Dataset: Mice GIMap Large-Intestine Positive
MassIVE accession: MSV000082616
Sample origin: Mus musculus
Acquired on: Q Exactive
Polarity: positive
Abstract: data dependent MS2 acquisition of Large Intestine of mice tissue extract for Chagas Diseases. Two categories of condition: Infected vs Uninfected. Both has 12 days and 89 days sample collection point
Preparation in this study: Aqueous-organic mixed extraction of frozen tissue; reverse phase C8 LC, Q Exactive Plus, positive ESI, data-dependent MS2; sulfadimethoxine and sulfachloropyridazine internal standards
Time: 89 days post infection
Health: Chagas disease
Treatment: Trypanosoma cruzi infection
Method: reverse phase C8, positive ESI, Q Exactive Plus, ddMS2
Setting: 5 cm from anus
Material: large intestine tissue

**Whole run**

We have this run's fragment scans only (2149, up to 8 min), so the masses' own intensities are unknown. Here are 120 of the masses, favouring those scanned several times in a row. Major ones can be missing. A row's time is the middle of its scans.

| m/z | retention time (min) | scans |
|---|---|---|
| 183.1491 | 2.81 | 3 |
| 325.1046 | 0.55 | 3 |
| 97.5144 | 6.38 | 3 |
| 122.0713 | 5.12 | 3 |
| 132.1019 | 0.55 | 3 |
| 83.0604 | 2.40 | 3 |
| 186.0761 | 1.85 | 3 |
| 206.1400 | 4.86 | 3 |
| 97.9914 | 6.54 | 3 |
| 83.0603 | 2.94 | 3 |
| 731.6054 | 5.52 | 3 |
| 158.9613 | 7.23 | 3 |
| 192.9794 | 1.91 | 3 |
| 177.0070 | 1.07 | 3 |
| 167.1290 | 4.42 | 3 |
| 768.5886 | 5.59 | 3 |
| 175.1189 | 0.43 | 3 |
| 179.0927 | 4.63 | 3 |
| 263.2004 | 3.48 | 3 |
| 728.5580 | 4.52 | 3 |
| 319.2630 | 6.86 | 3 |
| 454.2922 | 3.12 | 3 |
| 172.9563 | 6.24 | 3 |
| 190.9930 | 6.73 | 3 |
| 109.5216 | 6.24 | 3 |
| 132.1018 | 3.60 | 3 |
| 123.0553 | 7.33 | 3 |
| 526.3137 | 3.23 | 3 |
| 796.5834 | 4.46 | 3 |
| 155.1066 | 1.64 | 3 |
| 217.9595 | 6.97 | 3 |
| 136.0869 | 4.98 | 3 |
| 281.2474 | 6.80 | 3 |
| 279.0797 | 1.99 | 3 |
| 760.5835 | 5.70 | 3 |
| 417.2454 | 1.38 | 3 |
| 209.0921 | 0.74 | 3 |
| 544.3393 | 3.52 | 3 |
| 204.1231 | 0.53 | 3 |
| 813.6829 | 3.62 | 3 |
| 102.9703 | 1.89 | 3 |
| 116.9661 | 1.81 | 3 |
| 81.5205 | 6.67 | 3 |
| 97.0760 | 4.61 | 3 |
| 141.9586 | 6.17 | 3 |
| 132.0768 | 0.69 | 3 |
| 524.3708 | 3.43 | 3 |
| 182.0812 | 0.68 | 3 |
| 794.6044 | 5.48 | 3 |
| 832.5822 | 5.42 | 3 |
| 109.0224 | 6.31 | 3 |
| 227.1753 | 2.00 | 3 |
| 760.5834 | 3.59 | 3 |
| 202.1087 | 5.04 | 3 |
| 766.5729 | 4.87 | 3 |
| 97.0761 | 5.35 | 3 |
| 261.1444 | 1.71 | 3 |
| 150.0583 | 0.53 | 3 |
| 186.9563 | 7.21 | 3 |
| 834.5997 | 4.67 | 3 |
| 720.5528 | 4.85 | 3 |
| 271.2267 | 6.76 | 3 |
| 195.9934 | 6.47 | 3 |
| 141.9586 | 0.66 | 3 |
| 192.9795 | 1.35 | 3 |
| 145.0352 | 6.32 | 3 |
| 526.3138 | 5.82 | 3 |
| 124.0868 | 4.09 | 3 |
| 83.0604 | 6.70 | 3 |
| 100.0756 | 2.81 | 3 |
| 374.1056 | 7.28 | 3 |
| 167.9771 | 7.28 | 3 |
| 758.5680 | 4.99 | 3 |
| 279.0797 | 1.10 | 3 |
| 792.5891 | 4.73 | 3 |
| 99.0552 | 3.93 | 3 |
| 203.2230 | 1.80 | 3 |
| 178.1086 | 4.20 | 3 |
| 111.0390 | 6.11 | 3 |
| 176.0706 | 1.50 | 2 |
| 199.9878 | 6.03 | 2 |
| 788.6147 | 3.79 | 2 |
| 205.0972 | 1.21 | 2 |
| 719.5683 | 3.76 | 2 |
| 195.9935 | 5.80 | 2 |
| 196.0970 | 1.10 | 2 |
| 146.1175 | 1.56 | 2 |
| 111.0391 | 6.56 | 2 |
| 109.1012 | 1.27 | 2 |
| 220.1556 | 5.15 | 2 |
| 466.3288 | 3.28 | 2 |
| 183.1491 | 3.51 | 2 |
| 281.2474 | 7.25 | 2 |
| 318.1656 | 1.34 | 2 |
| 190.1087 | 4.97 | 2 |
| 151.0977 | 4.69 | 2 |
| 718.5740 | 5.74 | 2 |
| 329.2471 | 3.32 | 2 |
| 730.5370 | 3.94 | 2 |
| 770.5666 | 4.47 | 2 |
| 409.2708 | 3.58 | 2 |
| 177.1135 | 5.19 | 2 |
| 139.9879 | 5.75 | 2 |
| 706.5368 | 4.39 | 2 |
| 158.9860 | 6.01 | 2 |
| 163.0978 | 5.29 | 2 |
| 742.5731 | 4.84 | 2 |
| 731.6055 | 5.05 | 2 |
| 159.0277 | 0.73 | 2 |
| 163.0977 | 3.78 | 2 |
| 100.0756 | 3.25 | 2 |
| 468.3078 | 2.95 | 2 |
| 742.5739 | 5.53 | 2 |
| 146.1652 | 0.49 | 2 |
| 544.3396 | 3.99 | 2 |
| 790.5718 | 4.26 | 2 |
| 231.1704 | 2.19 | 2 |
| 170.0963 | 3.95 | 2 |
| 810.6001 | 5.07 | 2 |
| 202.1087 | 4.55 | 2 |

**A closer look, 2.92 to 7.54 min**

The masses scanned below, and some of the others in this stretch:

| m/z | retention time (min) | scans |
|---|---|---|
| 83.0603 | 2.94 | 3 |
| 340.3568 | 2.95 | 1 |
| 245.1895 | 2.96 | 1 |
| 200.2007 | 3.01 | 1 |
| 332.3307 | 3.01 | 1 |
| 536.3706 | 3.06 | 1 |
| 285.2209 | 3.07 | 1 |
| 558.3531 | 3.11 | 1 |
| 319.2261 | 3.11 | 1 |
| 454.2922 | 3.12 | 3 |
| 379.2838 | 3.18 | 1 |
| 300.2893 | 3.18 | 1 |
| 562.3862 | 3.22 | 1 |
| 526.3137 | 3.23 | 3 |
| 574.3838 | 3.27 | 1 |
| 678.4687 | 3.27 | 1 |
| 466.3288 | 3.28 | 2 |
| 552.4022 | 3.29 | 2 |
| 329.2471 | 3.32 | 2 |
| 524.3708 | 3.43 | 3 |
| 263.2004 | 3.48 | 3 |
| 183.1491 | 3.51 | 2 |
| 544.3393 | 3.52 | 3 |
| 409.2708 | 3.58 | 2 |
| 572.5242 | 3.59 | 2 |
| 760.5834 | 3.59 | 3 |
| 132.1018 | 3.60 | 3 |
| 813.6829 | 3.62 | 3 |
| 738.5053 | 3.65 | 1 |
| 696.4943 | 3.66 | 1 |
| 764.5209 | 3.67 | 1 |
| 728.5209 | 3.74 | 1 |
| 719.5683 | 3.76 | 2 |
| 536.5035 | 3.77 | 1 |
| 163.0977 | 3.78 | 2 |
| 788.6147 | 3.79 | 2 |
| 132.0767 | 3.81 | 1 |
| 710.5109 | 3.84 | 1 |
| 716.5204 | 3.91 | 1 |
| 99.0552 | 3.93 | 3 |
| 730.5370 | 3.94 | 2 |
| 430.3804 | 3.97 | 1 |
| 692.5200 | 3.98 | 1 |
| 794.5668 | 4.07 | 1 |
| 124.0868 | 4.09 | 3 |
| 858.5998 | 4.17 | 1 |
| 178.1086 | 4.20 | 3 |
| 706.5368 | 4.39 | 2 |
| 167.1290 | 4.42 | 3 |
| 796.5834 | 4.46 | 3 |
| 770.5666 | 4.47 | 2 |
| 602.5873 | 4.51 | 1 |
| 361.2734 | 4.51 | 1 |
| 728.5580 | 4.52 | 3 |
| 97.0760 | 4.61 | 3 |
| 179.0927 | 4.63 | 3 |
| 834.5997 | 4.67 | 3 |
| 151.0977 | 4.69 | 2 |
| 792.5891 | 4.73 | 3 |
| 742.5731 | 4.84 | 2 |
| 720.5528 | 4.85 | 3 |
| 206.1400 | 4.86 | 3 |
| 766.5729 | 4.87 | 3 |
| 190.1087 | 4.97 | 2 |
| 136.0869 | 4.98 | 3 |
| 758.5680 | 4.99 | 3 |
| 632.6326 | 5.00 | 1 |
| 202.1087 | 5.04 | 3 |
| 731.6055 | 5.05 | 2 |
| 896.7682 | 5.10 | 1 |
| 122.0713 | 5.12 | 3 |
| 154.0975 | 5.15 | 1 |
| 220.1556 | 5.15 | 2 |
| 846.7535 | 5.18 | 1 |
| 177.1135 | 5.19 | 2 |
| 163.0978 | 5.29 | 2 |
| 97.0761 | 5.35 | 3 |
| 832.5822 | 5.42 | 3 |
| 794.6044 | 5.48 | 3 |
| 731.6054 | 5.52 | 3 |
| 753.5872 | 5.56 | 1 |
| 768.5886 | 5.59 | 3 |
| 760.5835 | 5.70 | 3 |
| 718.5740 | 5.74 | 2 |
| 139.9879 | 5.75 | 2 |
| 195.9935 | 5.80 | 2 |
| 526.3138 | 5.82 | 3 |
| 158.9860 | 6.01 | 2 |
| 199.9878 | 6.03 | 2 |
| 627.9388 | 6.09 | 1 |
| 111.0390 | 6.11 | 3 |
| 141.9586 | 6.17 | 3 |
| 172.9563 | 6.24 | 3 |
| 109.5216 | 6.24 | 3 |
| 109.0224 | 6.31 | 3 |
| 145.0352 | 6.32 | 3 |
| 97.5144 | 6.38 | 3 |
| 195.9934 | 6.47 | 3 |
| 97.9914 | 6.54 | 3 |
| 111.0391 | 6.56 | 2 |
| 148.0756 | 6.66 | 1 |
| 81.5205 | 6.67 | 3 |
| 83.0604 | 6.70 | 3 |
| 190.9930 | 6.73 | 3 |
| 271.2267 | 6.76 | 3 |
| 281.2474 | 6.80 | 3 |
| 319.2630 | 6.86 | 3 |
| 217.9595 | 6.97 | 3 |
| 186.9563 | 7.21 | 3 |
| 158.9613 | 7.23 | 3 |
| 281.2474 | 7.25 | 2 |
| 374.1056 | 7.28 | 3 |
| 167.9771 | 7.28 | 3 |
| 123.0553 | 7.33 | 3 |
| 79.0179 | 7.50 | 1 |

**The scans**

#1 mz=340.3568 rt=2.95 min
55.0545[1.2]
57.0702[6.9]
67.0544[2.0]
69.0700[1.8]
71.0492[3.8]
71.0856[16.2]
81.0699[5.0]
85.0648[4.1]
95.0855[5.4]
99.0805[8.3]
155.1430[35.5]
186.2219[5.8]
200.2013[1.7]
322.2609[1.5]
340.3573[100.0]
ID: Tentative composition C22H46NO+.
Peak formulas, by exact mass:
  m/z 57.0702 C4H9+
  m/z 67.0544 C5H7+
  m/z 69.0700 C5H9+
  m/z 71.0492 C4H7O+
  m/z 71.0856 C5H11+
  m/z 81.0699 C6H9+
  m/z 85.0648 C5H9O+
  m/z 95.0855 C7H11+
  m/z 99.0805 C6H11O+
  m/z 155.1430 C10H19O+ loss of C12H27N
  m/z 186.2219 C12H28N+ loss of C10H18O
  m/z 200.2013 C12H26NO+ loss of C10H20
  m/z 340.3573 C22H46NO+ precursor
Structure candidates for C22H46NO [M]+, most likely first:
  CCCCCCCCCC[N+](C)(C)CCCCC(=O)CCCCC (in silico) (15%)
  other (85%)

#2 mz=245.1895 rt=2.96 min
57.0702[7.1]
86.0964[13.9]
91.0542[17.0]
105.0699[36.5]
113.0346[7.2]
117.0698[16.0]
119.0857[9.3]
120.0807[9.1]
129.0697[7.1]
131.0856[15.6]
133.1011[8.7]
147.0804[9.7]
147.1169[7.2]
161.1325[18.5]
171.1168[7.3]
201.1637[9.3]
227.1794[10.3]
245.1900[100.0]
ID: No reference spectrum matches. Formula: undetermined. Precursor loses H2O to 227.1794. Low-mass fragments fit 171.1168 C13H15+, 161.1325 C12H17+, 147.1169 C11H15+, 133.1011 C10H13+, 131.0856 C10H11+, 129.0697 C10H9+, 119.0857 C9H11+, 117.0698 C9H9+, 105.0699 C8H9+, 91.0542 C7H7+, 57.0702 C4H9+. Commonly read as 91.0542 (benzyl or tropylium), though other structures fit.

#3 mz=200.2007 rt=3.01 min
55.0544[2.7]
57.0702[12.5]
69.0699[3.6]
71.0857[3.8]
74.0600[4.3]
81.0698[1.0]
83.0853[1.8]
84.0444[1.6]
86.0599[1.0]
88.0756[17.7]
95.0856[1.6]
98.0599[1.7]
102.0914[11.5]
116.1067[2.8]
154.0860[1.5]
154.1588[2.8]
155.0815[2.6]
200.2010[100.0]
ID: [M+H]+ of C12H25NO; probably Dodecanamide, CCCCCCCCCCCC(N)=O or a near isomer. Likely class: Fatty Acyls.
Peak formulas, by exact mass:
  m/z 55.0544 C4H7+ loss of C8H19NO
  m/z 57.0702 C4H9+ loss of C8H17NO
  m/z 69.0699 C5H9+ loss of C7H17NO
  m/z 71.0857 C5H11+ loss of C7H15NO
  m/z 74.0600 C3H8NO+ loss of C9H18
  m/z 81.0698 C6H9+
  m/z 83.0853 C6H11+ loss of C6H15NO
  m/z 86.0599 C4H8NO+ loss of C8H18
  m/z 88.0756 C4H10NO+ loss of C8H16
  m/z 95.0856 C7H11+
  m/z 102.0914 C5H12NO+ loss of C7H14
  m/z 116.1067 C6H14NO+ loss of C6H12
  m/z 154.1588 C10H20N+ loss of C2H6O
  m/z 200.2010 C12H26NO+ precursor

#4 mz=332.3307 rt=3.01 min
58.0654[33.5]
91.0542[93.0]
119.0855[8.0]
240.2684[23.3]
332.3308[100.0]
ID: The ion is C23H42N+. Likely class: Benzene and substituted derivatives.
Peak formulas, by exact mass:
  m/z 58.0654 C3H8N+
  m/z 91.0542 C7H7+
  m/z 119.0855 C9H11+
  m/z 240.2684 C16H34N+ loss of C7H8
  m/z 332.3308 C23H42N+ precursor

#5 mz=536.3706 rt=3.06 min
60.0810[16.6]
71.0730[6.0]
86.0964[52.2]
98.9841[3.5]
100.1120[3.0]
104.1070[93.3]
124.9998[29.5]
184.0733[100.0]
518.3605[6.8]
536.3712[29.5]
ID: Fragments are those of a lysophosphatidylcholine. Mass fits LPC 19:1, C27H54NO7P, as [M+H]+.
Peak formulas, by exact mass:
  m/z 60.0810 C3H10N+
  m/z 86.0964 C5H12N+
  m/z 104.1070 C5H14NO+
  m/z 124.9998 C2H6O4P+
  m/z 184.0733 C5H15NO4P+
  m/z 518.3605 C27H53NO6P+ loss of H2O
  m/z 536.3712 C27H55NO7P+ precursor

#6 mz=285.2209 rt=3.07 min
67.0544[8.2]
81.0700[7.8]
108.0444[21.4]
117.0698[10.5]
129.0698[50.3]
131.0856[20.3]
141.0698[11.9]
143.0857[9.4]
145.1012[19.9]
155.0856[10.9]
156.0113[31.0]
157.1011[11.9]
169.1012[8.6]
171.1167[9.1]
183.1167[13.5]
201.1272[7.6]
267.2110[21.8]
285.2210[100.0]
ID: The ion is C20H29O+.
Peak formulas, by exact mass:
  m/z 67.0544 C5H7+
  m/z 81.0700 C6H9+
  m/z 117.0698 C9H9+ loss of C11H20O
  m/z 129.0698 C10H9+ loss of C10H20O
  m/z 131.0856 C10H11+ loss of C10H18O
  m/z 141.0698 C11H9+ loss of C9H20O
  m/z 143.0857 C11H11+ loss of C9H18O
  m/z 145.1012 C11H13+ loss of C9H16O
  m/z 155.0856 C12H11+ loss of C8H18O
  m/z 157.1011 C12H13+ loss of C8H16O
  m/z 169.1012 C13H13+ loss of C7H16O
  m/z 171.1167 C13H15+ loss of C7H14O
  m/z 183.1167 C14H15+ loss of C6H14O
  m/z 201.1272 C14H17O+ loss of C6H12
  m/z 267.2110 C20H27+ loss of H2O
  m/z 285.2210 C20H29O+ precursor

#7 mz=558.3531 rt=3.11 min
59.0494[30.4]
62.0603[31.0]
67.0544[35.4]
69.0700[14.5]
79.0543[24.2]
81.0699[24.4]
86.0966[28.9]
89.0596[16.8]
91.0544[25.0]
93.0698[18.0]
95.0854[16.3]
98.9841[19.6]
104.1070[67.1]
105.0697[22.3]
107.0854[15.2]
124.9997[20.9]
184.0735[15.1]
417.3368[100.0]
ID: Comes out with scan 5, and together they fit one molecule, C27H54NO7P, as [M+H]+ there and [M+Na]+ here. The ion is then C27H54NNaO7P+.
Peak formulas, by exact mass:
  m/z 59.0494 C3H7O+
  m/z 62.0603 C2H8NO+
  m/z 67.0544 C5H7+
  m/z 69.0700 C5H9+
  m/z 79.0543 C6H7+
  m/z 81.0699 C6H9+
  m/z 86.0966 C5H12N+
  m/z 91.0544 C7H7+
  m/z 93.0698 C7H9+
  m/z 95.0854 C7H11+
  m/z 104.1070 C5H14NO+
  m/z 105.0697 C8H9+
  m/z 107.0854 C8H11+

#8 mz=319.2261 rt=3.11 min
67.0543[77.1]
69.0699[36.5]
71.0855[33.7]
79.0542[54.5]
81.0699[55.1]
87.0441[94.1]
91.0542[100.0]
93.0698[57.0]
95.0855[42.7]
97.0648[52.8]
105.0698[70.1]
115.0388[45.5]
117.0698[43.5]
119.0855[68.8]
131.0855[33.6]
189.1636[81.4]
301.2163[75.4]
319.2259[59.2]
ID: The ion is C20H31O3+.
Peak formulas, by exact mass:
  m/z 67.0543 C5H7+
  m/z 69.0699 C5H9+
  m/z 71.0855 C5H11+
  m/z 79.0542 C6H7+
  m/z 81.0699 C6H9+
  m/z 87.0441 C4H7O2+
  m/z 91.0542 C7H7+
  m/z 93.0698 C7H9+
  m/z 95.0855 C7H11+
  m/z 97.0648 C6H9O+
  m/z 105.0698 C8H9+
  m/z 115.0388 C5H7O3+
  m/z 117.0698 C9H9+
  m/z 119.0855 C9H11+
  m/z 131.0855 C10H11+ loss of C10H20O3
  m/z 189.1636 C14H21+ loss of C6H10O3
  m/z 301.2163 C20H29O2+ loss of H2O
  m/z 319.2259 C20H31O3+ precursor

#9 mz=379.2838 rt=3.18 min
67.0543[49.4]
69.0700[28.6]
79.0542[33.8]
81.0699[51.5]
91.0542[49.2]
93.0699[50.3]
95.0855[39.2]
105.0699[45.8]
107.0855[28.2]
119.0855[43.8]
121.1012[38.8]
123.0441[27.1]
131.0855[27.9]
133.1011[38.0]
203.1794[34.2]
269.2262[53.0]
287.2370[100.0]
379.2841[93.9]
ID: The ion is C23H39O4+. Likely class: Glycerolipids.
Peak formulas, by exact mass:
  m/z 67.0543 C5H7+
  m/z 69.0700 C5H9+
  m/z 79.0542 C6H7+
  m/z 81.0699 C6H9+
  m/z 91.0542 C7H7+
  m/z 93.0699 C7H9+
  m/z 95.0855 C7H11+
  m/z 105.0699 C8H9+
  m/z 107.0855 C8H11+
  m/z 119.0855 C9H11+
  m/z 121.1012 C9H13+
  m/z 123.0441 C7H7O2+
  m/z 131.0855 C10H11+
  m/z 133.1011 C10H13+
  m/z 203.1794 C15H23+ loss of C8H16O4
  m/z 269.2262 C20H29+
  m/z 287.2370 C20H31O+ loss of C3H8O3
  m/z 379.2841 C23H39O4+ precursor

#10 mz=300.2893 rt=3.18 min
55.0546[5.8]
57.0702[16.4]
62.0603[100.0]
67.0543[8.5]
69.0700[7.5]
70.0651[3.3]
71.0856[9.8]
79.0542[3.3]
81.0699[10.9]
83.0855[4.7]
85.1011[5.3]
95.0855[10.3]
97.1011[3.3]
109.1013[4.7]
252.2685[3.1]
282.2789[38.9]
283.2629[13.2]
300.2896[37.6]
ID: Neutral formula C18H37NO2 ([M+H]+); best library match Palmitoylethanolamide, SMILES CCCCCCCCCCCCCCCC(=O)NCCO. Branching and double-bond position are not determined by this spectrum. Class: Organic acids and derivatives > Carboximidic acids and derivatives.
Peak formulas, by exact mass:
  m/z 55.0546 C4H7+
  m/z 57.0702 C4H9+
  m/z 62.0603 C2H8NO+
  m/z 67.0543 C5H7+
  m/z 69.0700 C5H9+
  m/z 71.0856 C5H11+
  m/z 81.0699 C6H9+
  m/z 83.0855 C6H11+
  m/z 85.1011 C6H13+
  m/z 95.0855 C7H11+
  m/z 97.1011 C7H13+
  m/z 109.1013 C8H13+
  m/z 282.2789 C18H36NO+ loss of H2O
  m/z 283.2629 C18H35O2+ loss of NH3
  m/z 300.2896 C18H38NO2+ precursor

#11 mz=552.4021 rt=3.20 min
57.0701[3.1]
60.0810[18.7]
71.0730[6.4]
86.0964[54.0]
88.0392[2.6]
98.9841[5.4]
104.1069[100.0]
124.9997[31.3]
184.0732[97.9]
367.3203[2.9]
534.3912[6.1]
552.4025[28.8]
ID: Level 3: LPC 20:0 | C28H58NO7P | [M+H]+.
Peak formulas, by exact mass:
  m/z 60.0810 C3H10N+
  m/z 86.0964 C5H12N+
  m/z 98.9841 H4O4P+
  m/z 104.1069 C5H14NO+
  m/z 124.9997 C2H6O4P+
  m/z 184.0732 C5H15NO4P+
  m/z 534.3912 C28H57NO6P+ loss of H2O
  m/z 552.4025 C28H59NO7P+ precursor

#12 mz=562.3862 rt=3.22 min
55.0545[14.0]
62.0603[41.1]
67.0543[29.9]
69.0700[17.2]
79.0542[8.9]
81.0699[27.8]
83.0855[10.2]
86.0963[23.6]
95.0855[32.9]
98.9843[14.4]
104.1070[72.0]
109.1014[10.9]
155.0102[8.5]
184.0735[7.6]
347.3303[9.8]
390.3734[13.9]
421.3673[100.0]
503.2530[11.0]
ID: The ion is C29H57NO7P+. Likely class: Glycerophospholipids.
Peak formulas, by exact mass:
  m/z 55.0545 C4H7+
  m/z 62.0603 C2H8NO+
  m/z 67.0543 C5H7+
  m/z 69.0700 C5H9+
  m/z 79.0542 C6H7+
  m/z 81.0699 C6H9+
  m/z 83.0855 C6H11+
  m/z 86.0963 C5H12N+
  m/z 95.0855 C7H11+
  m/z 98.9843 H4O4P+
  m/z 104.1070 C5H14NO+
  m/z 109.1014 C8H13+
  m/z 155.0102 C3H8O5P+
  m/z 184.0735 C5H15NO4P+
  m/z 347.3303 C24H43O+
  m/z 390.3734 C26H48NO+ loss of C3H9O6P
  m/z 421.3673 C27H49O3+ loss of C2H8NO4P

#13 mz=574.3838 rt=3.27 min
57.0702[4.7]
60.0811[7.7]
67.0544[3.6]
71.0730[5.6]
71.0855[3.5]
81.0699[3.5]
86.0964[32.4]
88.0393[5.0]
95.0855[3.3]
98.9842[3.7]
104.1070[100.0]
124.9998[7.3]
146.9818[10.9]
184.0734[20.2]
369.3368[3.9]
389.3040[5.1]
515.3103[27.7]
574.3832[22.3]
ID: Comes out with scan 11, and the two masses fit one molecule, C28H58NO7P, as [M+H]+ there and [M+Na]+ here. The ion is then C28H58NNaO7P+.
Peak formulas, by exact mass:
  m/z 57.0702 C4H9+
  m/z 60.0811 C3H10N+
  m/z 86.0964 C5H12N+
  m/z 88.0393 C3H6NO2+
  m/z 104.1070 C5H14NO+
  m/z 146.9818 C2H5NaO4P+
  m/z 515.3103 C25H49NaO7P+ loss of C3H9N
  m/z 574.3832 C28H58NNaO7P+ precursor

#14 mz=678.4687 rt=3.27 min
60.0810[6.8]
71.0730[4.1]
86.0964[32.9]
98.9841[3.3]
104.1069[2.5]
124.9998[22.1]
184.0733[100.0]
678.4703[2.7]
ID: The ion is C35H69NO9P+. Likely class: Glycerophospholipids.
Peak formulas, by exact mass:
  m/z 60.0810 C3H10N+
  m/z 86.0964 C5H12N+
  m/z 124.9998 C2H6O4P+
  m/z 184.0733 C5H15NO4P+
  m/z 678.4703 C35H69NO9P+ precursor

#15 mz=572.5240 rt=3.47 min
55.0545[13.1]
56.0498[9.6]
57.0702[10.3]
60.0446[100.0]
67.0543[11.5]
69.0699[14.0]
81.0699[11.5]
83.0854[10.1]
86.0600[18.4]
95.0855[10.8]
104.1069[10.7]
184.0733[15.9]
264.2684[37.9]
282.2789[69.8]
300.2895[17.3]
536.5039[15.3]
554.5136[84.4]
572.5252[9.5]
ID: The ion is C34H70NO5+. Likely class: Sphingolipids.
Peak formulas, by exact mass:
  m/z 55.0545 C4H7+
  m/z 56.0498 C3H6N+
  m/z 57.0702 C4H9+
  m/z 60.0446 C2H6NO+
  m/z 67.0543 C5H7+
  m/z 69.0699 C5H9+
  m/z 81.0699 C6H9+
  m/z 83.0854 C6H11+
  m/z 86.0600 C4H8NO+
  m/z 95.0855 C7H11+
  m/z 104.1069 C5H14NO+
  m/z 264.2684 C18H34N+
  m/z 282.2789 C18H36NO+
  m/z 300.2895 C18H38NO2+
  m/z 536.5039 C34H66NO3+ loss of 2 H2O
  m/z 554.5136 C34H68NO4+ loss of H2O
  m/z 572.5252 C34H70NO5+ precursor

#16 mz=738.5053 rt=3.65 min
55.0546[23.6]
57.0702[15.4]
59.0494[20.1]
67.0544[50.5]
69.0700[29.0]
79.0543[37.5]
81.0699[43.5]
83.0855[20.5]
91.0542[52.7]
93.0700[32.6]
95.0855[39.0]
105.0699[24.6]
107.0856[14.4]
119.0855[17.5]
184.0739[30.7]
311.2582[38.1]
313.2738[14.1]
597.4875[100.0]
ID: The ion is C41H73NO8P+. Likely class: Glycerophospholipids.
Peak formulas, by exact mass:
  m/z 55.0546 C4H7+
  m/z 57.0702 C4H9+
  m/z 59.0494 C3H7O+
  m/z 67.0544 C5H7+
  m/z 69.0700 C5H9+
  m/z 79.0543 C6H7+
  m/z 81.0699 C6H9+
  m/z 83.0855 C6H11+
  m/z 91.0542 C7H7+
  m/z 93.0700 C7H9+
  m/z 95.0855 C7H11+
  m/z 105.0699 C8H9+
  m/z 107.0856 C8H11+
  m/z 119.0855 C9H11+
  m/z 184.0739 C5H15NO4P+
  m/z 311.2582 C19H35O3+
  m/z 313.2738 C19H37O3+
  m/z 597.4875 C39H65O4+ loss of C2H8NO4P

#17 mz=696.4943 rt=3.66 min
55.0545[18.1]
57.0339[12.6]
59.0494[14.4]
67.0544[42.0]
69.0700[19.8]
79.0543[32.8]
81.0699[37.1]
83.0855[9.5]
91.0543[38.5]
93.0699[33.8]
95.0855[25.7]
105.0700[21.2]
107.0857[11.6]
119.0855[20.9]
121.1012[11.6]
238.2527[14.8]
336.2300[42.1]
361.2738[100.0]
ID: The ion is C39H71NO7P+. Likely class: Glycerophospholipids.
Peak formulas, by exact mass:
  m/z 55.0545 C4H7+
  m/z 57.0339 C3H5O+
  m/z 59.0494 C3H7O+
  m/z 67.0544 C5H7+
  m/z 69.0700 C5H9+
  m/z 79.0543 C6H7+
  m/z 81.0699 C6H9+
  m/z 83.0855 C6H11+
  m/z 91.0543 C7H7+
  m/z 93.0699 C7H9+
  m/z 95.0855 C7H11+
  m/z 105.0700 C8H9+
  m/z 107.0857 C8H11+
  m/z 119.0855 C9H11+
  m/z 121.1012 C9H13+
  m/z 238.2527 C16H32N+
  m/z 336.2300 C16H35NO4P+
  m/z 361.2738 C23H37O3+

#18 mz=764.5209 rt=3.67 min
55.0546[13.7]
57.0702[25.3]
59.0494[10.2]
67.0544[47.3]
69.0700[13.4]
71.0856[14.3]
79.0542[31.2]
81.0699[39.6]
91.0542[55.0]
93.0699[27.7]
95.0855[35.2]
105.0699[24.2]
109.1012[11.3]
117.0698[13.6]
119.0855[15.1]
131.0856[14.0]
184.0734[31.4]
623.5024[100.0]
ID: The ion is C43H75NO8P+. Likely class: Glycerophospholipids.
Peak formulas, by exact mass:
  m/z 55.0546 C4H7+
  m/z 57.0702 C4H9+
  m/z 59.0494 C3H7O+
  m/z 67.0544 C5H7+
  m/z 69.0700 C5H9+
  m/z 71.0856 C5H11+
  m/z 79.0542 C6H7+
  m/z 81.0699 C6H9+
  m/z 91.0542 C7H7+
  m/z 93.0699 C7H9+
  m/z 95.0855 C7H11+
  m/z 105.0699 C8H9+
  m/z 109.1012 C8H13+
  m/z 117.0698 C9H9+
  m/z 119.0855 C9H11+
  m/z 131.0856 C10H11+
  m/z 184.0734 C5H15NO4P+
  m/z 623.5024 C41H67O4+ loss of C2H8NO4P

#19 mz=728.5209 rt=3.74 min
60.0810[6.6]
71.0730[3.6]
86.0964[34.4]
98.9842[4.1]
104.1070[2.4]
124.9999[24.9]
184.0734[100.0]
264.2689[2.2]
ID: Lipid: PC 32:3 (C40H74NO8P, [M+H]+).
Peak formulas, by exact mass:
  m/z 60.0810 C3H10N+
  m/z 86.0964 C5H12N+
  m/z 98.9842 H4O4P+
  m/z 124.9999 C2H6O4P+
  m/z 184.0734 C5H15NO4P+

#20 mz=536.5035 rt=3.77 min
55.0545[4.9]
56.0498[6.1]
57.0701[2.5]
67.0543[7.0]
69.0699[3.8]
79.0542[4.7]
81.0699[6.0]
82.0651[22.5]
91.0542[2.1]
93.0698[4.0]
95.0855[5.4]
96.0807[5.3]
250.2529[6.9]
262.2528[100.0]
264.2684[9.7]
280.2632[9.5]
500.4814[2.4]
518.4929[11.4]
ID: The ion is C34H66NO3+. Likely class: Sphingolipids.
Peak formulas, by exact mass:
  m/z 55.0545 C4H7+
  m/z 56.0498 C3H6N+
  m/z 67.0543 C5H7+
  m/z 79.0542 C6H7+
  m/z 81.0699 C6H9+
  m/z 82.0651 C5H8N+
  m/z 93.0698 C7H9+
  m/z 95.0855 C7H11+
  m/z 96.0807 C6H10N+
  m/z 250.2529 C17H32N+
  m/z 262.2528 C18H32N+
  m/z 264.2684 C18H34N+
  m/z 280.2632 C18H34NO+
  m/z 518.4929 C34H64NO2+ loss of H2O

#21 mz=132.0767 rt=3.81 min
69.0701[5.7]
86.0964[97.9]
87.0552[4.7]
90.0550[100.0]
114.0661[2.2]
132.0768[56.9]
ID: Best structure, with high confidence: Creatine, CN(CC(=O)O)C(=N)N (C4H9N3O2, [M+H]+). Likely class: Carboxylic acids and derivatives.
Peak formulas, by exact mass:
  m/z 87.0552 C3H7N2O+ loss of CH3NO
  m/z 90.0550 C3H8NO2+ loss of CH2N2
  m/z 132.0768 C4H10N3O2+ precursor
Structure candidates for C4H9N3O2 [M+H]+, most likely first:
  Creatine, CN(CC(=O)O)C(=N)N (96%)
  other (4%)

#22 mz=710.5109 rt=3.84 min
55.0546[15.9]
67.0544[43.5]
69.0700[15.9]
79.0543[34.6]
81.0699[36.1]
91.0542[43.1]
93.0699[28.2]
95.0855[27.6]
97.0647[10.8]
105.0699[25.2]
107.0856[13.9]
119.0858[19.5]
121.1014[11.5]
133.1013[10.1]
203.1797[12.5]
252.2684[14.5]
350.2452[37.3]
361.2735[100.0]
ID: The ion is C40H73NO7P+. Likely class: Glycerophospholipids.
Peak formulas, by exact mass:
  m/z 55.0546 C4H7+
  m/z 67.0544 C5H7+
  m/z 69.0700 C5H9+
  m/z 79.0543 C6H7+
  m/z 81.0699 C6H9+
  m/z 91.0542 C7H7+
  m/z 93.0699 C7H9+
  m/z 95.0855 C7H11+
  m/z 97.0647 C6H9O+
  m/z 105.0699 C8H9+
  m/z 107.0856 C8H11+
  m/z 119.0858 C9H11+
  m/z 121.1014 C9H13+
  m/z 133.1013 C10H13+
  m/z 203.1797 C15H23+
  m/z 252.2684 C17H34N+
  m/z 350.2452 C17H37NO4P+
  m/z 361.2735 C23H37O3+

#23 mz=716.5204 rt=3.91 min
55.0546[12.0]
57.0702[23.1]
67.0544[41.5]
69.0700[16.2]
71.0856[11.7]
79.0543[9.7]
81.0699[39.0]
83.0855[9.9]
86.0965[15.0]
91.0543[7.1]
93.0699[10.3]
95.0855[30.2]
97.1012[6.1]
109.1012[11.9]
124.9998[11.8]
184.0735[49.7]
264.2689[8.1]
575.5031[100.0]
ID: The ion is C39H75NO8P+. Likely class: Glycerophospholipids.
Peak formulas, by exact mass:
  m/z 55.0546 C4H7+
  m/z 57.0702 C4H9+
  m/z 67.0544 C5H7+
  m/z 69.0700 C5H9+
  m/z 71.0856 C5H11+
  m/z 79.0543 C6H7+
  m/z 81.0699 C6H9+
  m/z 83.0855 C6H11+
  m/z 86.0965 C5H12N+
  m/z 91.0543 C7H7+
  m/z 93.0699 C7H9+
  m/z 95.0855 C7H11+
  m/z 97.1012 C7H13+
  m/z 109.1012 C8H13+
  m/z 124.9998 C2H6O4P+
  m/z 184.0735 C5H15NO4P+
  m/z 264.2689 C18H34N+
  m/z 575.5031 C37H67O4+ loss of C2H8NO4P

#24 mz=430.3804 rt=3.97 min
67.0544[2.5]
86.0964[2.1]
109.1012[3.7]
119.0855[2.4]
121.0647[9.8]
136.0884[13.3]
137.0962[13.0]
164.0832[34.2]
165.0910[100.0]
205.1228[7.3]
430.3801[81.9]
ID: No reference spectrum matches. Formula candidates: C25H53NO2P+, score 0.18. Low-mass fragments fit 137.0962 C9H13O+, 121.0647 C8H9O+.

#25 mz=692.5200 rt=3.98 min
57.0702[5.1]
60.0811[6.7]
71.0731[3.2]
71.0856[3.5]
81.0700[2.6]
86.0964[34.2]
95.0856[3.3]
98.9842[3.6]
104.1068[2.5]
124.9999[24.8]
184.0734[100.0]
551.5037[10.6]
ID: The ion is C37H75NO8P+. Likely class: Glycerophospholipids.
Peak formulas, by exact mass:
  m/z 57.0702 C4H9+
  m/z 60.0811 C3H10N+
  m/z 86.0964 C5H12N+
  m/z 124.9999 C2H6O4P+
  m/z 184.0734 C5H15NO4P+
  m/z 551.5037 C35H67O4+ loss of C2H8NO4P

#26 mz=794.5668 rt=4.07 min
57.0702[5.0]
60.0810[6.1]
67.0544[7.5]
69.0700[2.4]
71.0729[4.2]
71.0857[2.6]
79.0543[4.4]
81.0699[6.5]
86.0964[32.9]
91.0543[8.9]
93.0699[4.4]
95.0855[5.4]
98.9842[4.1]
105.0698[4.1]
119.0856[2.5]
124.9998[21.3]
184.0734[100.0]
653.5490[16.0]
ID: The ion is C45H81NO8P+. Likely class: Glycerophospholipids.
Peak formulas, by exact mass:
  m/z 57.0702 C4H9+
  m/z 60.0810 C3H10N+
  m/z 67.0544 C5H7+
  m/z 79.0543 C6H7+
  m/z 81.0699 C6H9+
  m/z 86.0964 C5H12N+
  m/z 91.0543 C7H7+
  m/z 93.0699 C7H9+
  m/z 95.0855 C7H11+
  m/z 98.9842 H4O4P+
  m/z 105.0698 C8H9+
  m/z 124.9998 C2H6O4P+
  m/z 184.0734 C5H15NO4P+

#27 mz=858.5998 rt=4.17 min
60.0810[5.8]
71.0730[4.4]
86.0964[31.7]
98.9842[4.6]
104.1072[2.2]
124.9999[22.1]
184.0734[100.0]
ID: Lipid: PC 42:8 (C50H84NO8P, [M+H]+). Sum composition; the individual chains are not resolved.
Peak formulas, by exact mass:
  m/z 60.0810 C3H10N+
  m/z 86.0964 C5H12N+
  m/z 98.9842 H4O4P+
  m/z 124.9999 C2H6O4P+
  m/z 184.0734 C5H15NO4P+

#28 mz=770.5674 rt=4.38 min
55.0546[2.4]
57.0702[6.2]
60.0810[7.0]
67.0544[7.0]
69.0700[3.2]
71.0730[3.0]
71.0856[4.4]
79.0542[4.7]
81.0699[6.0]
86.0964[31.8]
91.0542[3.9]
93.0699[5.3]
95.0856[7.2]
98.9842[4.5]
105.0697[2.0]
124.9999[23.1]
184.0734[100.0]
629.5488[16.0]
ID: The ion is C43H81NO8P+. Likely class: Glycerophospholipids.
Peak formulas, by exact mass:
  m/z 57.0702 C4H9+
  m/z 60.0810 C3H10N+
  m/z 67.0544 C5H7+
  m/z 71.0856 C5H11+
  m/z 79.0542 C6H7+
  m/z 81.0699 C6H9+
  m/z 86.0964 C5H12N+
  m/z 93.0699 C7H9+
  m/z 95.0856 C7H11+
  m/z 98.9842 H4O4P+
  m/z 124.9999 C2H6O4P+
  m/z 184.0734 C5H15NO4P+
  m/z 629.5488 C41H73O4+ loss of C2H8NO4P

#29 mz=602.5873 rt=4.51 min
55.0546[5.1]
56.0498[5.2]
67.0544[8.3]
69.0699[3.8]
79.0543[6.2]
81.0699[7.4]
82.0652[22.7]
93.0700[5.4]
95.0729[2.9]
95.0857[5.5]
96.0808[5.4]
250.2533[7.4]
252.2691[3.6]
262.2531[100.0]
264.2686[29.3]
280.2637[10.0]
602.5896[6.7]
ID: The ion is C40H76NO2+. Likely class: Fatty Acyls.
Peak formulas, by exact mass:
  m/z 55.0546 C4H7+
  m/z 56.0498 C3H6N+
  m/z 67.0544 C5H7+
  m/z 79.0543 C6H7+
  m/z 81.0699 C6H9+
  m/z 82.0652 C5H8N+
  m/z 93.0700 C7H9+
  m/z 95.0857 C7H11+
  m/z 96.0808 C6H10N+
  m/z 250.2533 C17H32N+
  m/z 262.2531 C18H32N+
  m/z 264.2686 C18H34N+
  m/z 280.2637 C18H34NO+
  m/z 602.5896 C40H76NO2+ precursor

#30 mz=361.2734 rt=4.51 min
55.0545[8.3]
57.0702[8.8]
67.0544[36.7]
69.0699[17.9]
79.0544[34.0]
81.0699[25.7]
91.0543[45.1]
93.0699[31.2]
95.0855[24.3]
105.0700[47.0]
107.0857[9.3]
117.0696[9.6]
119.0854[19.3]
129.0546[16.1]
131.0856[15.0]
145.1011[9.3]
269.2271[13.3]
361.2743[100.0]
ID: The ion is C23H37O3+.
Peak formulas, by exact mass:
  m/z 55.0545 C4H7+
  m/z 57.0702 C4H9+
  m/z 67.0544 C5H7+
  m/z 69.0699 C5H9+
  m/z 79.0544 C6H7+
  m/z 81.0699 C6H9+
  m/z 91.0543 C7H7+
  m/z 93.0699 C7H9+
  m/z 95.0855 C7H11+
  m/z 105.0700 C8H9+
  m/z 107.0857 C8H11+
  m/z 117.0696 C9H9+
  m/z 119.0854 C9H11+
  m/z 129.0546 C6H9O3+
  m/z 131.0856 C10H11+
  m/z 145.1011 C11H13+
  m/z 269.2271 C20H29+ loss of C3H8O3
  m/z 361.2743 C23H37O3+ precursor

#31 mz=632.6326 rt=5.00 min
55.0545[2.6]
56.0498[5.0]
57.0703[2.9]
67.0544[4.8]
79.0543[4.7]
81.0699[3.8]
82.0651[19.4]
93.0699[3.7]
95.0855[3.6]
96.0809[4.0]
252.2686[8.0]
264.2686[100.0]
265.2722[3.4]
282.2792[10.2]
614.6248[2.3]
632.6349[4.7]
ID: Level 3: Cer 18:1;O2/24:0 | C42H83NO3 | [M+H-H2O]+. Double-bond positions are not determined.
Peak formulas, by exact mass:
  m/z 56.0498 C3H6N+
  m/z 67.0544 C5H7+
  m/z 79.0543 C6H7+
  m/z 82.0651 C5H8N+
  m/z 96.0809 C6H10N+
  m/z 252.2686 C17H34N+
  m/z 264.2686 C18H34N+
  m/z 282.2792 C18H36NO+
  m/z 632.6349 C42H82NO2+ precursor

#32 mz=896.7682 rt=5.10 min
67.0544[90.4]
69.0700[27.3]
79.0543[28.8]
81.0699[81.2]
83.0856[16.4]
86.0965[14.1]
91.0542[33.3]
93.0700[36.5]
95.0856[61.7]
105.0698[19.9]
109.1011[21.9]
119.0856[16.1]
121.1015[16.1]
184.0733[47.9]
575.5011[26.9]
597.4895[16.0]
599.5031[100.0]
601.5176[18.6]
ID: Formula only (level 4): ion C57H102NO6+; adduct uncertain.
Peak formulas, by exact mass:
  m/z 67.0544 C5H7+
  m/z 69.0700 C5H9+
  m/z 79.0543 C6H7+
  m/z 81.0699 C6H9+
  m/z 83.0856 C6H11+
  m/z 86.0965 C5H12N+
  m/z 91.0542 C7H7+
  m/z 93.0700 C7H9+
  m/z 95.0856 C7H11+
  m/z 105.0698 C8H9+
  m/z 109.1011 C8H13+
  m/z 119.0856 C9H11+
  m/z 121.1015 C9H13+
  m/z 575.5011 C37H67O4+
  m/z 597.4895 C39H65O4+
  m/z 599.5031 C39H67O4+
  m/z 601.5176 C39H69O4+

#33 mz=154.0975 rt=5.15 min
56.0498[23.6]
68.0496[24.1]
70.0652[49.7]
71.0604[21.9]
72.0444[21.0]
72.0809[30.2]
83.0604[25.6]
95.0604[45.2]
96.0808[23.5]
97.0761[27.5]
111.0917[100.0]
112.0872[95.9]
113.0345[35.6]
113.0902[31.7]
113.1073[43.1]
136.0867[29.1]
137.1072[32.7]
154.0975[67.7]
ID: Ion C7H12N3O+, likely [M+H]+ of C7H11N3O; structure open.
Peak formulas, by exact mass:
  m/z 56.0498 C3H6N+ loss of C4H6N2O
  m/z 68.0496 C4H6N+ loss of C3H6N2O
  m/z 70.0652 C4H8N+ loss of C3H4N2O
  m/z 71.0604 C3H7N2+ loss of C4H5NO
  m/z 72.0444 C3H6NO+ loss of C4H6N2
  m/z 72.0809 C4H10N+ loss of C3H2N2O
  m/z 83.0604 C4H7N2+ loss of C3H5NO
  m/z 95.0604 C5H7N2+ loss of C2H5NO
  m/z 96.0808 C6H10N+ loss of CH2N2O
  m/z 97.0761 C5H9N2+ loss of C2H3NO
  m/z 111.0917 C6H11N2+ loss of HNCO
  m/z 112.0872 C5H10N3+ loss of C2H2O
  m/z 136.0867 C7H10N3+ loss of H2O
  m/z 154.0975 C7H12N3O+ precursor
Structure candidates for C7H11N3O [M+H]+, most likely first:
  N-Acetylhistamine, CC(=O)NCCc1c[nH]cn1 (37%)
  other (63%)

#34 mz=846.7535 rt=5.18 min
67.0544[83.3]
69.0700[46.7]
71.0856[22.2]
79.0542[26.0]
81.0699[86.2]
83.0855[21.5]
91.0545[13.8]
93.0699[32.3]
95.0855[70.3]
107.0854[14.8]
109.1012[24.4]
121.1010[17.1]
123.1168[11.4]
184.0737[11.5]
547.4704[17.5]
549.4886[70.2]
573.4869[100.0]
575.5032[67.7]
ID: triacylglycerol; TG 50:3; C53H96O6; [M+NH4]+.
Peak formulas, by exact mass:
  m/z 67.0544 C5H7+
  m/z 69.0700 C5H9+
  m/z 71.0856 C5H11+
  m/z 79.0542 C6H7+
  m/z 81.0699 C6H9+
  m/z 83.0855 C6H11+
  m/z 91.0545 C7H7+
  m/z 93.0699 C7H9+
  m/z 95.0855 C7H11+
  m/z 107.0854 C8H11+
  m/z 109.1012 C8H13+
  m/z 121.1010 C9H13+
  m/z 123.1168 C9H15+
  m/z 547.4704 C35H63O4+
  m/z 549.4886 C35H65O4+
  m/z 573.4869 C37H65O4+
  m/z 575.5032 C37H67O4+

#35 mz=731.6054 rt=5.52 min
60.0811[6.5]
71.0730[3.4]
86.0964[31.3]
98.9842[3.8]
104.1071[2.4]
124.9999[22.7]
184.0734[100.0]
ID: sphingomyelin; SM 36:1;O2; C41H83N2O6P; [M+H]+.
Peak formulas, by exact mass:
  m/z 60.0811 C3H10N+
  m/z 86.0964 C5H12N+
  m/z 124.9999 C2H6O4P+
  m/z 184.0734 C5H15NO4P+

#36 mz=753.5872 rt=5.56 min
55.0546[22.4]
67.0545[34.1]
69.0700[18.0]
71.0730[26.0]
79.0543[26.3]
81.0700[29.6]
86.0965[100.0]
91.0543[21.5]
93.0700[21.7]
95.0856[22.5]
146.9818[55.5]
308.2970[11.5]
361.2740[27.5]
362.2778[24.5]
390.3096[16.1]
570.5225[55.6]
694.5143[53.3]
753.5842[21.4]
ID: Elutes with scan 35, and the two masses fit one molecule, C41H83N2O6P, as [M+H]+ there and [M+Na]+ here. So this ion is probably C41H83N2NaO6P+.
Peak formulas, by exact mass:
  m/z 55.0546 C4H7+
  m/z 67.0545 C5H7+
  m/z 69.0700 C5H9+
  m/z 79.0543 C6H7+
  m/z 81.0700 C6H9+
  m/z 86.0965 C5H12N+
  m/z 91.0543 C7H7+
  m/z 93.0700 C7H9+
  m/z 95.0856 C7H11+
  m/z 146.9818 C2H5NaO4P+
  m/z 694.5143 C38H74NNaO6P+ loss of C3H9N
  m/z 753.5842 C41H83N2NaO6P+ precursor

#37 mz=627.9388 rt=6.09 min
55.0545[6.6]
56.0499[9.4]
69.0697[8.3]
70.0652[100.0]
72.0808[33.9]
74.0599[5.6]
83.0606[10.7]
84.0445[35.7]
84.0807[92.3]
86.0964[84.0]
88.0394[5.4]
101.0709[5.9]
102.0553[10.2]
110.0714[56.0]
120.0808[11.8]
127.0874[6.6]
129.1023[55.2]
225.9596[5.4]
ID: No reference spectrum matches. Formula: undetermined. Low-mass fragments fit 129.1023 C6H13N2O+, 120.0808 C8H10N+, 110.0714 C5H8N3+, 102.0553 C4H8NO2+, 101.0709 C4H9N2O+, 88.0394 C3H6NO2+, 86.0964 C5H12N+, 84.0807 C5H10N+, 84.0445 C4H6NO+, 83.0606 C4H7N2+, 74.0599 C3H8NO+, 72.0808 C4H10N+, 70.0652 C4H8N+, 69.0697 C5H9+, 56.0499 C3H6N+, 55.0545 C4H7+. Commonly read as 110.0714 (histidine immonium), 86.0964 (leucine or isoleucine immonium), 84.0807 (lysine or pipecolate immonium), though other structures fit.

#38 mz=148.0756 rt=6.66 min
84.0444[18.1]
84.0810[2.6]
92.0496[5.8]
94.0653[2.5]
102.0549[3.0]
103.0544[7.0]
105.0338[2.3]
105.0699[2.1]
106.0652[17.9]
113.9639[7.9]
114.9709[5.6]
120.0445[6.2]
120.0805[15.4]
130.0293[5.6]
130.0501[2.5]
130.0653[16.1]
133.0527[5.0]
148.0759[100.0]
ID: Tentative composition C9H10NO+. This scan alone may not settle the call.
Peak formulas, by exact mass:
  m/z 84.0444 C4H6NO+ loss of C5H4
  m/z 92.0496 C6H6N+ loss of C3H4O
  m/z 94.0653 C6H8N+ loss of C3H2O
  m/z 103.0544 C8H7+ loss of CH3NO
  m/z 105.0338 C7H5O+ loss of C2H5N
  m/z 105.0699 C8H9+ loss of HNCO
  m/z 106.0652 C7H8N+ loss of C2H2O
  m/z 120.0445 C7H6NO+ loss of C2H4
  m/z 120.0805 C8H10N+ loss of CO
  m/z 130.0653 C9H8N+ loss of H2O
  m/z 133.0527 C8H7NO+•
  m/z 148.0759 C9H10NO+ precursor

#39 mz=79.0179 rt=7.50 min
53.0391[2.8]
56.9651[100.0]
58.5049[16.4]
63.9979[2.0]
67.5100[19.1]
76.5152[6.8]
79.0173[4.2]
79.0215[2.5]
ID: Tentative composition C5H3O+. May be an in-source fragment. Much of the strong signal is not assigned to this ion.

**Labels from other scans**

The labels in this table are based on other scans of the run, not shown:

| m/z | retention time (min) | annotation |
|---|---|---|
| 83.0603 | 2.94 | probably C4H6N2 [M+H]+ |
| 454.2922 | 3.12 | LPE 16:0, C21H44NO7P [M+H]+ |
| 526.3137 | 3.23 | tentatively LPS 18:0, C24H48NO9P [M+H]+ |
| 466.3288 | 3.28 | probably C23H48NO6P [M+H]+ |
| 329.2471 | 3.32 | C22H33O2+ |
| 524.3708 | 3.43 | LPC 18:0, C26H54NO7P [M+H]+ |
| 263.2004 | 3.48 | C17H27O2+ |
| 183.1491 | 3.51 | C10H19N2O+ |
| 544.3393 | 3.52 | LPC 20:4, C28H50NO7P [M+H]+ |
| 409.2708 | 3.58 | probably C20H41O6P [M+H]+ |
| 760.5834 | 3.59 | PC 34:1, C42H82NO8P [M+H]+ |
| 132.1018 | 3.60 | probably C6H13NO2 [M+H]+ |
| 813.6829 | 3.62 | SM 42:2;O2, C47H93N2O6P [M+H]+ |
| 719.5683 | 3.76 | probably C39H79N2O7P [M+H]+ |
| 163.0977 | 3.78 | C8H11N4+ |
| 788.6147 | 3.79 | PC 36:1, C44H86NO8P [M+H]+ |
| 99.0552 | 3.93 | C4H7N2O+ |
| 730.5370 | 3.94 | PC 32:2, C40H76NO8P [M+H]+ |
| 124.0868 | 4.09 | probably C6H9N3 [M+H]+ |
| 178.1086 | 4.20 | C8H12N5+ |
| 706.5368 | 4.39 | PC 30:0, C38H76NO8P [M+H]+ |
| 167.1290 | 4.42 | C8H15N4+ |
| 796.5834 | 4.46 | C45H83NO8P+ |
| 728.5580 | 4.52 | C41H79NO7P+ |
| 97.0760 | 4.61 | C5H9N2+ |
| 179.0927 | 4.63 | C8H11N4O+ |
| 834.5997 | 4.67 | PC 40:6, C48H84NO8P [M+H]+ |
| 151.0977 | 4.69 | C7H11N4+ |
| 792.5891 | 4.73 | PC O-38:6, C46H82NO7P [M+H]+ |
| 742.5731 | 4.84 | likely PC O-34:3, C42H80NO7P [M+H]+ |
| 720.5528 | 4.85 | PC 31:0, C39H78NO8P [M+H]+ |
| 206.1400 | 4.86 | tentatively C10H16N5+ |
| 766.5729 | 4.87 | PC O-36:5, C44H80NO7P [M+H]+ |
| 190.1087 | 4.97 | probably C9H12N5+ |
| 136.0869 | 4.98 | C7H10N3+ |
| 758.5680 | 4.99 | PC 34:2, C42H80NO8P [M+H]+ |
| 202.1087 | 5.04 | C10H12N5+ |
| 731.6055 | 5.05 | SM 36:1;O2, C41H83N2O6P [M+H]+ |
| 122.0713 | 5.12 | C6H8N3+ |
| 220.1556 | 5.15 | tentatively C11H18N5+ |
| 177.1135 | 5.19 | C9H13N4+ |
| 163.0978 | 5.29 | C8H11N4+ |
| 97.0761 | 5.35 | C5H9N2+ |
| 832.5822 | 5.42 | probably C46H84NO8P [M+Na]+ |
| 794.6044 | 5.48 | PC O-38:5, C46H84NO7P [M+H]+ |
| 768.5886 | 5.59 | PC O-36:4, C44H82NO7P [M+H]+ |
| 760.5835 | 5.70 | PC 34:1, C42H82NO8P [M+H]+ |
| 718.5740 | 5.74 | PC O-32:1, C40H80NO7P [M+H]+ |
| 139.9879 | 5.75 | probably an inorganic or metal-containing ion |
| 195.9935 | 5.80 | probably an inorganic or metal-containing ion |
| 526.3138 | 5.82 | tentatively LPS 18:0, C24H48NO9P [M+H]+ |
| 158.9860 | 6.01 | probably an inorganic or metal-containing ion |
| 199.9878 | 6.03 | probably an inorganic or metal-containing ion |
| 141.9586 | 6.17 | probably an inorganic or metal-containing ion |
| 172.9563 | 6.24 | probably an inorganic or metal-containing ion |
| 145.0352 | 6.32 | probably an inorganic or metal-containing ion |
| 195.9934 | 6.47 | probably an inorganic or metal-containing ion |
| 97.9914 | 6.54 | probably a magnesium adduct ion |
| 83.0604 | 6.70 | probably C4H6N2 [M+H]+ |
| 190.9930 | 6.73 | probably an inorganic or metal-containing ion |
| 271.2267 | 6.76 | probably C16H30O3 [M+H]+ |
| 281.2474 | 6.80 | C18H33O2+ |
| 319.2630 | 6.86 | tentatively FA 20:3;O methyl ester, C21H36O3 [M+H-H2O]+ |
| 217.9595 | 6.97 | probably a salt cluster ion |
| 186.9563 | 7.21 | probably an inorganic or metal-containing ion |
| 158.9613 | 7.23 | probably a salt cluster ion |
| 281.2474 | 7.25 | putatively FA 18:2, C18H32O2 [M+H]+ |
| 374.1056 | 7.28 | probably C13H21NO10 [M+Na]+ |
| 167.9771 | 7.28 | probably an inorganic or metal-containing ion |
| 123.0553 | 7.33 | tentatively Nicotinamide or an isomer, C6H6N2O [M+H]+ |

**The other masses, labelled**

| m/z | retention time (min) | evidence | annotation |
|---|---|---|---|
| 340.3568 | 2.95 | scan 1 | tentatively C22H46NO+ |
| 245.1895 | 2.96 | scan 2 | no label |
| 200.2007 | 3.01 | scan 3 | likely Dodecanamide or an isomer, C12H25NO [M+H]+, usually a lab contaminant |
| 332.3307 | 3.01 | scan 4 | C23H42N+ |
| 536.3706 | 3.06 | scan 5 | LPC 19:1, C27H54NO7P [M+H]+ |
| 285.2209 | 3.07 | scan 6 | C20H29O+ |
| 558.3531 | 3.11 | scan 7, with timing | probably [M+Na]+ of the molecule that gives 536.3706 (LPC 19:1) |
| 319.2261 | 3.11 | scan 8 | C20H31O3+ |
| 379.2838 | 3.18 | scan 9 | C23H39O4+ |
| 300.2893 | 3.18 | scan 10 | putatively Palmitoylethanolamide or an isomer, C18H37NO2 [M+H]+ |
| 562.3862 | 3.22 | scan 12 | C29H57NO7P+ |
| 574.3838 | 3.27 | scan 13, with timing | probably [M+Na]+ of the molecule that gives 552.4022 (LPC 20:0) |
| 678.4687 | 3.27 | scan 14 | C35H69NO9P+ |
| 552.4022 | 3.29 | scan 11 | LPC 20:0, C28H58NO7P [M+H]+ |
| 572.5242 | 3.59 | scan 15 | C34H70NO5+ |
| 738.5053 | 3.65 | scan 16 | C41H73NO8P+ |
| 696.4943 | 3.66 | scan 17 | C39H71NO7P+ |
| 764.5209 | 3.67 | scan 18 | C43H75NO8P+ |
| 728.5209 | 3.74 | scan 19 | PC 32:3, C40H74NO8P [M+H]+ |
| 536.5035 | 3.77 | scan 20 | C34H66NO3+ |
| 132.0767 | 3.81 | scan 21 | Creatine, C4H9N3O2 [M+H]+ |
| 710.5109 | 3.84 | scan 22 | C40H73NO7P+ |
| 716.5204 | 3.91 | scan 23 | C39H75NO8P+ |
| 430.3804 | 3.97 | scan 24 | no label |
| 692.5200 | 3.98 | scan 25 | C37H75NO8P+ |
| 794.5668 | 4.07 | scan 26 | C45H81NO8P+ |
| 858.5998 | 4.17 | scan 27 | PC 42:8, C50H84NO8P [M+H]+ |
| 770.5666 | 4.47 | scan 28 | C43H81NO8P+ |
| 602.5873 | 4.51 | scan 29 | C40H76NO2+ |
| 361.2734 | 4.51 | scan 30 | C23H37O3+ |
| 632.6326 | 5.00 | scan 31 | Cer 18:1;O2/24:0, C42H83NO3 [M+H-H2O]+ |
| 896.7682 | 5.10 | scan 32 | C57H102NO6+ |
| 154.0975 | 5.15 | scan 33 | probably C7H11N3O [M+H]+ |
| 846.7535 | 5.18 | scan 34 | TG 50:3, C53H96O6 [M+NH4]+ |
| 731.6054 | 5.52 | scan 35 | SM 36:1;O2, C41H83N2O6P [M+H]+ |
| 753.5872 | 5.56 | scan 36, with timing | probably [M+Na]+ of the molecule that gives 731.6054 (SM 36:1;O2) |
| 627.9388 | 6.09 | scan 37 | no label |
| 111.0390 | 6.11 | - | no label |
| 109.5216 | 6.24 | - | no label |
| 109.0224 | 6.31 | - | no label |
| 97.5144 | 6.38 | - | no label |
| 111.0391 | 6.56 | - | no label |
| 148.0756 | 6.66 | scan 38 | tentatively C9H10NO+ |
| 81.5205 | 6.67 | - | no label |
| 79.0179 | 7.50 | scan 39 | tentatively C5H3O+ (the spectrum may be mixed) |

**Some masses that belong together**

- At 3.06 min, 2 masses probably come from one molecule, LPC 19:1 (C27H54NO7P): 536.3706 [M+H]+ and 558.3531 [M+Na]+.
- At 3.29 min, 2 masses probably come from one molecule, LPC 20:0 (C28H58NO7P): 552.4022 [M+H]+ and 574.3838 [M+Na]+.
- At 5.52 min, 2 masses probably come from one molecule, SM 36:1;O2 (C41H83N2O6P): 731.6054 [M+H]+ and 753.5872 [M+Na]+.